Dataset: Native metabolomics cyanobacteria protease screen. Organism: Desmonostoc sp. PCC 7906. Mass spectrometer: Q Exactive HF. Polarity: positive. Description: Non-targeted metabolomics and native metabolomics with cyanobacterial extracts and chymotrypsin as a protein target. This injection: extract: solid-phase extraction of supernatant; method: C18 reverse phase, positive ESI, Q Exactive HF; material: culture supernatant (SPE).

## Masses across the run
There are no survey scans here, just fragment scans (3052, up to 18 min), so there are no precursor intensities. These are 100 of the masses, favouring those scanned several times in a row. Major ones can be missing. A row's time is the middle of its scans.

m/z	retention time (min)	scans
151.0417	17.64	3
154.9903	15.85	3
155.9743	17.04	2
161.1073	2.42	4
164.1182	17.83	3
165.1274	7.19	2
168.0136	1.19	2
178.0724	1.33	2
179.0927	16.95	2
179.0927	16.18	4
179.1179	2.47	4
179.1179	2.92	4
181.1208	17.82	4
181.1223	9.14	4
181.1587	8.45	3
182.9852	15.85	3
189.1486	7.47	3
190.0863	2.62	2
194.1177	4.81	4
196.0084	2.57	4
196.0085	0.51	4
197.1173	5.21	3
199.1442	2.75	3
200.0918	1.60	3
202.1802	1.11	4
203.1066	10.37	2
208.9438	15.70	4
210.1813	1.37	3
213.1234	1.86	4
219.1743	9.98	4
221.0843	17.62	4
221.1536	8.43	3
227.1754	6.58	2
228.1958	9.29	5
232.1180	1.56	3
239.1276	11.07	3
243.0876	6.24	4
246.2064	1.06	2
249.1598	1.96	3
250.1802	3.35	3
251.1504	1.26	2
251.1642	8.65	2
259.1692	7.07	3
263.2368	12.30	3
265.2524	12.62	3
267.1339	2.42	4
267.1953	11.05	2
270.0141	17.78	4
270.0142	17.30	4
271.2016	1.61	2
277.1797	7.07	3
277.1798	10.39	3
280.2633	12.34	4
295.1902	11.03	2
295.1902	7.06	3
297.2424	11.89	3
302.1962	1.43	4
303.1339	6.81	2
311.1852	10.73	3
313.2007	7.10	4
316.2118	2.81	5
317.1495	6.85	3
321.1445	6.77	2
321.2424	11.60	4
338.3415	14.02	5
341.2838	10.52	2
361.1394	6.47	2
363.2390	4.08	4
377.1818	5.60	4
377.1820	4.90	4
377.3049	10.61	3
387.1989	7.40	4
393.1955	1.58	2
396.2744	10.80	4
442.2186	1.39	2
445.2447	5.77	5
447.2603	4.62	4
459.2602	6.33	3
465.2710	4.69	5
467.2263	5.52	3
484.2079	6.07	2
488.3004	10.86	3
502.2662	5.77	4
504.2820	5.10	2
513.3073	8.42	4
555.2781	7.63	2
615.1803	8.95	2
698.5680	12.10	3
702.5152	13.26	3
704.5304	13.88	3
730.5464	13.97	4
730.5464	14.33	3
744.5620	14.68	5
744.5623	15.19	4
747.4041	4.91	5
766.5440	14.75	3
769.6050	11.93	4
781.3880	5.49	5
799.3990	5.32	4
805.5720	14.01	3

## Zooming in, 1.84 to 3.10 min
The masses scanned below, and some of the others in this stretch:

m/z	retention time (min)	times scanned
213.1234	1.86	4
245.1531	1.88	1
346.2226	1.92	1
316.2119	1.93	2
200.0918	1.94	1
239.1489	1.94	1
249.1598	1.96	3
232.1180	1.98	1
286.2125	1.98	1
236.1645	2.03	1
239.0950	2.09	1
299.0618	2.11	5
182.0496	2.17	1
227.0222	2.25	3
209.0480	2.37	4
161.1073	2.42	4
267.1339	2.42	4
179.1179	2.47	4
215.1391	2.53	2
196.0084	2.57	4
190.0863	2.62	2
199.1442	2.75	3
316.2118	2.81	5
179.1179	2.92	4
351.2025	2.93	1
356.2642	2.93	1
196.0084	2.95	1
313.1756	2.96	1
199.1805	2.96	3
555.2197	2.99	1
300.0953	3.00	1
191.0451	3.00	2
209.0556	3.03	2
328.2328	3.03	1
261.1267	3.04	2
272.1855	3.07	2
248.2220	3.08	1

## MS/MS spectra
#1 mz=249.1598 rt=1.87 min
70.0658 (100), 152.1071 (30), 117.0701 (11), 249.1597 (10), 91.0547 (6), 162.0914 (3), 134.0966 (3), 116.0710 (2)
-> C14H21N2O2+; most likely C14H20N2O2 as [M+H]+. No structure assigned. Likely class: Carboxylic acids and derivatives.
Ranked candidates for C14H20N2O2 [M+H]+:
0.38 O=C(NC(CO)Cc1ccccc1)C1CCCN1
0.07 N-(2-hydroxy-3-phenylpropyl)pyrrolidine-2-carboxamide, O=C(NCC(O)Cc1ccccc1)C1CCCN1
0.55 other
Peak assignments:
70.0658 = C4H8N+ (C10H13NO2 lost)
91.0547 = C7H7+ (C7H14N2O2 lost)
117.0701 = C9H9+ (C5H12N2O2 lost)
152.1071 = C9H14NO+ (C5H7NO lost)
249.1597 = precursor

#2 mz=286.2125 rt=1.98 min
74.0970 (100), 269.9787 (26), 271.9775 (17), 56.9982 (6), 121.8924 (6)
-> By mass alone: 74.0970 C4H12N+. Formula candidates: C14H28N3O3+, score 0.10.

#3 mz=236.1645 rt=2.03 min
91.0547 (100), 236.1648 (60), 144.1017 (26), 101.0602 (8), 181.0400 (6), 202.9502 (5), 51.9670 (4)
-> C14H22NO2+; most likely C14H22NO2 as [M]+. No structure assigned.
Ranked candidates for C14H22NO2 [M]+:
0.17 C[N+](C)(CCCCC(=O)O)Cc1ccccc1 (in silico)
0.83 other
Peak assignments:
91.0547 = C7H7+ (C7H15NO2 lost)
101.0602 = C5H9O2+ (C9H13N lost)
144.1017 = C7H14NO2+ (C7H8 lost)
236.1648 = precursor

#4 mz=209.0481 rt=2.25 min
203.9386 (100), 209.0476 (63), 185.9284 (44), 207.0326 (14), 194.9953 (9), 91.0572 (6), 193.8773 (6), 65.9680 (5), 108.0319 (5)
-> Reads as inorganic or metal-containing ion.

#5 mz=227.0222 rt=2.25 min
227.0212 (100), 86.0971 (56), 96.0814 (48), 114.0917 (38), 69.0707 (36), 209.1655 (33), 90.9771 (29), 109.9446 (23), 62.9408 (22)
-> Reads as inorganic or metal-containing ion. A better scan would help confirm this.

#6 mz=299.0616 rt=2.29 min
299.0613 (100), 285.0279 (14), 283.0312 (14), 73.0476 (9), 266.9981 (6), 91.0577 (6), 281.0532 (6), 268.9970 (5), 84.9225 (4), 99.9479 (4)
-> Reads as metal adduct ion.

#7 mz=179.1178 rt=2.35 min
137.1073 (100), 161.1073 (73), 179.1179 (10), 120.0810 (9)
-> The ion is C10H15N2O+. Likely class: Benzene and substituted derivatives.
Peak assignments:
120.0810 = C8H10N+ (C2H5NO lost)
137.1073 = C8H13N2+ (C2H2O lost)
161.1073 = C10H13N2+ (H2O lost)
179.1179 = precursor

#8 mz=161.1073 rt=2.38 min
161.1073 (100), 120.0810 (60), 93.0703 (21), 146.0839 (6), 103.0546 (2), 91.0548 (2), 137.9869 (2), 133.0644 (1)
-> The ion is C10H13N2+.
Peak assignments:
93.0703 = C7H9+ (C3H4N2 lost)
120.0810 = C8H10N+ (C2H3N lost)
161.1073 = precursor

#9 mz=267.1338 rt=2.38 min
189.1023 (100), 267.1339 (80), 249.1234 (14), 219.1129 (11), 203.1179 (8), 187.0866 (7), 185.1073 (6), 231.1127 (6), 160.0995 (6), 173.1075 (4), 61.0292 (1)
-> C13H19N2O4+; most likely C13H18N2O4 as [M+H]+. No structure assigned. Likely class: Benzimidazoles.
Ranked candidates for C13H18N2O4 [M+H]+:
0.20 Cc1cc2nc(C(O)C(O)C(O)CO)[nH]c2cc1C (in silico)
0.80 other
Peak assignments:
185.1073 = C12H13N2+
187.0866 = C11H11N2O+
189.1023 = C11H13N2O+ (C2H6O3 lost)
203.1179 = C12H15N2O+ (CH2O2 + H2O lost)
219.1129 = C12H15N2O2+ (CH4O2 lost)
231.1127 = C13H15N2O2+ (2 H2O lost)
249.1234 = C13H17N2O3+ (H2O lost)
267.1339 = precursor

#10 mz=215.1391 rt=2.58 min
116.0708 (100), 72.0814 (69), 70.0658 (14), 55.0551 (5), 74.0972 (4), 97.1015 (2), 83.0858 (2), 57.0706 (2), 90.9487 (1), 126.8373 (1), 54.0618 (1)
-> [M+H]+ of C10H18N2O3; probably Valylproline, CC(C)C(N)C(=O)N1CCCC1C(=O)O or a near isomer. Likely class: Carboxylic acids and derivatives.
Peak assignments:
55.0551 = C4H7+ (C6H12N2O3 lost)
70.0658 = C4H8N+ (C6H11NO3 lost)
72.0814 = C4H10N+ (C6H9NO3 lost)
116.0708 = C5H10NO2+ (C5H9NO lost)

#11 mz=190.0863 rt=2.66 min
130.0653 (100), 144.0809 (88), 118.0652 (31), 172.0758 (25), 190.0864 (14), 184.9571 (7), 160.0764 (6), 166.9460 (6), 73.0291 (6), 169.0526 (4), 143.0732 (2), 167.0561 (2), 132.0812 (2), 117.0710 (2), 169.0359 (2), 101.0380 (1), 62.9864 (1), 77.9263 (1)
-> C11H12NO2+; most likely C11H11NO2 as [M+H]+. No structure assigned. Likely class: Indoles and derivatives.
Ranked candidates for C11H11NO2 [M+H]+:
0.25 2-hydroxy-3-(1H-indol-3-yl)propanal, O=CC(O)Cc1c[nH]c2ccccc12
0.05 2-hydroxy-3-(1H-indol-2-yl)propanal, O=CC(O)Cc1cc2ccccc2[nH]1
0.70 other
Peak assignments:
73.0291 = C3H5O2+ (C8H7N lost)
118.0652 = C8H8N+ (C3H4O2 lost)
130.0653 = C9H8N+ (C2H4O2 lost)
144.0809 = C10H10N+ (CH2O2 lost)
160.0764 = C10H10NO+ (CH2O lost)
172.0758 = C11H10NO+ (H2O lost)
190.0864 = precursor

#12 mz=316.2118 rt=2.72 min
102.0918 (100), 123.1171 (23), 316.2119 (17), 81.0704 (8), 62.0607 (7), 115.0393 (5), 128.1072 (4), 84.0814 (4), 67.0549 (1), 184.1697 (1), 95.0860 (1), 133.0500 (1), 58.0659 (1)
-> C16H30NO5+; most likely C16H29NO5 as [M+H]+. No structure assigned.
Ranked candidates for C16H29NO5 [M+H]+:
0.11 COC(=O)CCC(=O)OCCN1C(C)(C)CC(O)CC1(C)C
0.03 CC1(C)CC(OC(=O)CCCC(=O)O)CC(C)(C)N1CCO (in silico)
0.03 COC(=O)CCC(=O)OC1CC(C)(C)N(CCO)C(C)(C)C1 (in silico)
0.83 other
Peak assignments:
62.0607 = C2H8NO+
81.0704 = C6H9+
84.0814 = C5H10N+
102.0918 = C5H12NO+
115.0393 = C5H7O3+
123.1171 = C9H15+ (C7H15NO5 lost)
128.1072 = C7H14NO+ (C9H16O4 lost)
316.2119 = precursor

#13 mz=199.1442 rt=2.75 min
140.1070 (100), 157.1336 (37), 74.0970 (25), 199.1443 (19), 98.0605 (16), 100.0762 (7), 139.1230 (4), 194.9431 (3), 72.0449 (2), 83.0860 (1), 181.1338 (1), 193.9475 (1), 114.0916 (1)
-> The ion is C10H19N2O2+.
Peak assignments:
74.0970 = C4H12N+ (C6H7NO2 lost)
98.0605 = C5H8NO+ (C5H11NO lost)
100.0762 = C5H10NO+ (C5H9NO lost)
139.1230 = C8H15N2+ (C2H4O2 lost)
140.1070 = C8H14NO+ (C2H5NO lost)
157.1336 = C8H17N2O+ (C2H2O lost)
199.1443 = precursor

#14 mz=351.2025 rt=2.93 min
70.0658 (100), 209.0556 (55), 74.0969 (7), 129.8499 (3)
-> Ion formula probably C17H27N4O4+.
Peak assignments:
70.0658 = C4H8N+
74.0969 = C4H12N+
209.0556 = C9H9N2O4+ (C8H18N2 lost)

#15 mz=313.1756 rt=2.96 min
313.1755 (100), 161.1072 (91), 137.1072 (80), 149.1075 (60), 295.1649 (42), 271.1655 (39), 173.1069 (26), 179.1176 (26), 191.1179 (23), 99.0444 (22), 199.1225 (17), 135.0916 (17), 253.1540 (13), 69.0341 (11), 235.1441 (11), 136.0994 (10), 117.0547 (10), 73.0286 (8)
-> C15H25N2O5+; most likely C15H24N2O5 as [M+H]+. No structure assigned. Likely class: Benzene and substituted derivatives.
Ranked candidates for C15H24N2O5 [M+H]+:
0.21 CC(=O)Nc1cc(C)c(C)cc1NCC(O)C(O)C(O)CO (in silico)
0.79 other
Peak assignments:
69.0341 = C4H5O+
73.0286 = C3H5O2+
99.0444 = C5H7O2+
117.0547 = C5H9O3+ (C10H16N2O2 lost)
135.0916 = C8H11N2+ (C7H14O5 lost)
136.0994 = C8H12N2+•
137.1072 = C8H13N2+ (C7H12O5 lost)
149.1075 = C9H13N2+ (C6H12O5 lost)
161.1072 = C10H13N2+ (C5H12O5 lost)
179.1176 = C10H15N2O+ (C5H10O4 lost)
191.1179 = C11H15N2O+ (C4H10O4 lost)
199.1225 = C13H15N2+
235.1441 = C13H19N2O2+ (C2H6O3 lost)
271.1655 = C13H23N2O4+ (C2H2O lost)
313.1755 = precursor

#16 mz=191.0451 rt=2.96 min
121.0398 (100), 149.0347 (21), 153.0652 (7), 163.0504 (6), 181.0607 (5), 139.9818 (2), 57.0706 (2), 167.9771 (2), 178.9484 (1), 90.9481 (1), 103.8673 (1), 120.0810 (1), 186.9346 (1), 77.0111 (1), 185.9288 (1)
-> The ion is C9H7N2O3+.
Peak assignments:
121.0398 = C6H5N2O+ (C3H2O2 lost)
149.0347 = C7H5N2O2+ (C2H2O lost)
163.0504 = C8H7N2O2+ (CO lost)

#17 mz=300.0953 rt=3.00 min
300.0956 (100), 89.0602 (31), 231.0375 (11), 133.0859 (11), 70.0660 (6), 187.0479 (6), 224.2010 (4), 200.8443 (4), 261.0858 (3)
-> Ion formula probably C13H15N3NaO4+.
Peak assignments:
70.0660 = C4H8N+
89.0602 = C4H9O2+
187.0479 = C8H8N2NaO2+ (C5H7NO2 lost)
231.0375 = C9H8N2NaO4+ (C4H7N lost)
261.0858 = C11H14N2NaO4+ (C2HN lost)
300.0956 = precursor

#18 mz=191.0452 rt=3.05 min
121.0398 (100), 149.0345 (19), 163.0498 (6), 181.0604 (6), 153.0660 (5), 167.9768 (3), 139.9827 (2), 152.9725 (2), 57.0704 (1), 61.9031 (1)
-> The ion is C9H7N2O3+.
Peak assignments:
121.0398 = C6H5N2O+ (C3H2O2 lost)
149.0345 = C7H5N2O2+ (C2H2O lost)
163.0498 = C8H7N2O2+ (CO lost)

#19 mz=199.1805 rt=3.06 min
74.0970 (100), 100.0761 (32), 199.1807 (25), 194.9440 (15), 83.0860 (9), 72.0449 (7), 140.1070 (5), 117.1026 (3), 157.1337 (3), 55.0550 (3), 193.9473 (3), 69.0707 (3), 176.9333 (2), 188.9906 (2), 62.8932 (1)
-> C11H23N2O+; most likely C11H22N2O as [M+H]+. No structure assigned. Likely class: Organic carbonic acids and derivatives.
Ranked candidates for C11H22N2O [M+H]+:
0.20 3-cyclohexyl-1,1-diethylurea, CCN(CC)C(=O)NC1CCCCC1
0.80 other
Peak assignments:
72.0449 = C3H6NO+ (C8H17N lost)
74.0970 = C4H12N+ (C7H11NO lost)
83.0860 = C6H11+ (C5H12N2O lost)
100.0761 = C5H10NO+ (C6H13N lost)
140.1070 = C8H14NO+ (C3H9N lost)
199.1807 = precursor

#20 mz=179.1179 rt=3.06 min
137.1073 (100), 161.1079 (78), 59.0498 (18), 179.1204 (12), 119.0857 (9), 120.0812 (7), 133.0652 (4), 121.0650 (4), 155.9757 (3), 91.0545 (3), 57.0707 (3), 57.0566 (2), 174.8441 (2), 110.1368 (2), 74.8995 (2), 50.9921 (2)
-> The ion is C10H15N2O+. Likely class: Benzene and substituted derivatives.
Peak assignments:
59.0498 = C3H7O+ (C7H8N2 lost)
119.0857 = C9H11+ (CH4N2O lost)
120.0812 = C8H10N+ (C2H5NO lost)
137.1073 = C8H13N2+ (C2H2O lost)
161.1079 = C10H13N2+ (H2O lost)
179.1204 = precursor

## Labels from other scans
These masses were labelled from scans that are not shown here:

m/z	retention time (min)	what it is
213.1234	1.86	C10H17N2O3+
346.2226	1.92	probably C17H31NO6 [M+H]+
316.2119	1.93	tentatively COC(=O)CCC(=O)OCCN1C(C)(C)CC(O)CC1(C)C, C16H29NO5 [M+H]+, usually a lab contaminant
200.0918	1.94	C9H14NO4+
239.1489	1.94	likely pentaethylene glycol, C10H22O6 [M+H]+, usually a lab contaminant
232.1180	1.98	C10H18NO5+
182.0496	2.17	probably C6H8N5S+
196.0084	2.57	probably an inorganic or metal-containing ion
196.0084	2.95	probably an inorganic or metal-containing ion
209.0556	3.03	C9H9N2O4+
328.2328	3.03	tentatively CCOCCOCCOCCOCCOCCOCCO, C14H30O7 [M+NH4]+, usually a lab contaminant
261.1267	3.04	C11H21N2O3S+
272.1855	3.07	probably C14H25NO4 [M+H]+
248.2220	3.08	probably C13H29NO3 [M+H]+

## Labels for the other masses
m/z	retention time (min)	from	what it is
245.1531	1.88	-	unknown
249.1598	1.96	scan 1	probably C14H20N2O2 [M+H]+
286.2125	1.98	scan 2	unknown
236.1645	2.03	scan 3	probably C14H22NO2 [M]+
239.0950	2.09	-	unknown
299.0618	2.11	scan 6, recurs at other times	probably a metal adduct ion (perhaps background, or a peak's tail)
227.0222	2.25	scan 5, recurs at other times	probably an inorganic or metal-containing ion (perhaps background, or a peak's tail)
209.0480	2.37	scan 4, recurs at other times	probably an inorganic or metal-containing ion (perhaps background, or a peak's tail)
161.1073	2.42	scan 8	C10H13N2+
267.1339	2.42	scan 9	probably C13H18N2O4 [M+H]+
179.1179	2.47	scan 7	C10H15N2O+
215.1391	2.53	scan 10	likely Valylproline or an isomer, C10H18N2O3 [M+H]+
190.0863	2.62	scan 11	probably C11H11NO2 [M+H]+
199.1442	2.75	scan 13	C10H19N2O2+
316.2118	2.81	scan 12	probably C16H29NO5 [M+H]+
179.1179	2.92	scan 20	C10H15N2O+
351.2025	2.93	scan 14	tentatively C17H27N4O4+
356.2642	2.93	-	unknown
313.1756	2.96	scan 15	probably C15H24N2O5 [M+H]+
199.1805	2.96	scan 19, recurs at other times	probably C11H22N2O [M+H]+ (perhaps background, or a peak's tail)
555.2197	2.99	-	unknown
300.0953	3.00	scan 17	tentatively C13H15N3NaO4+
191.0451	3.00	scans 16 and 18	C9H7N2O3+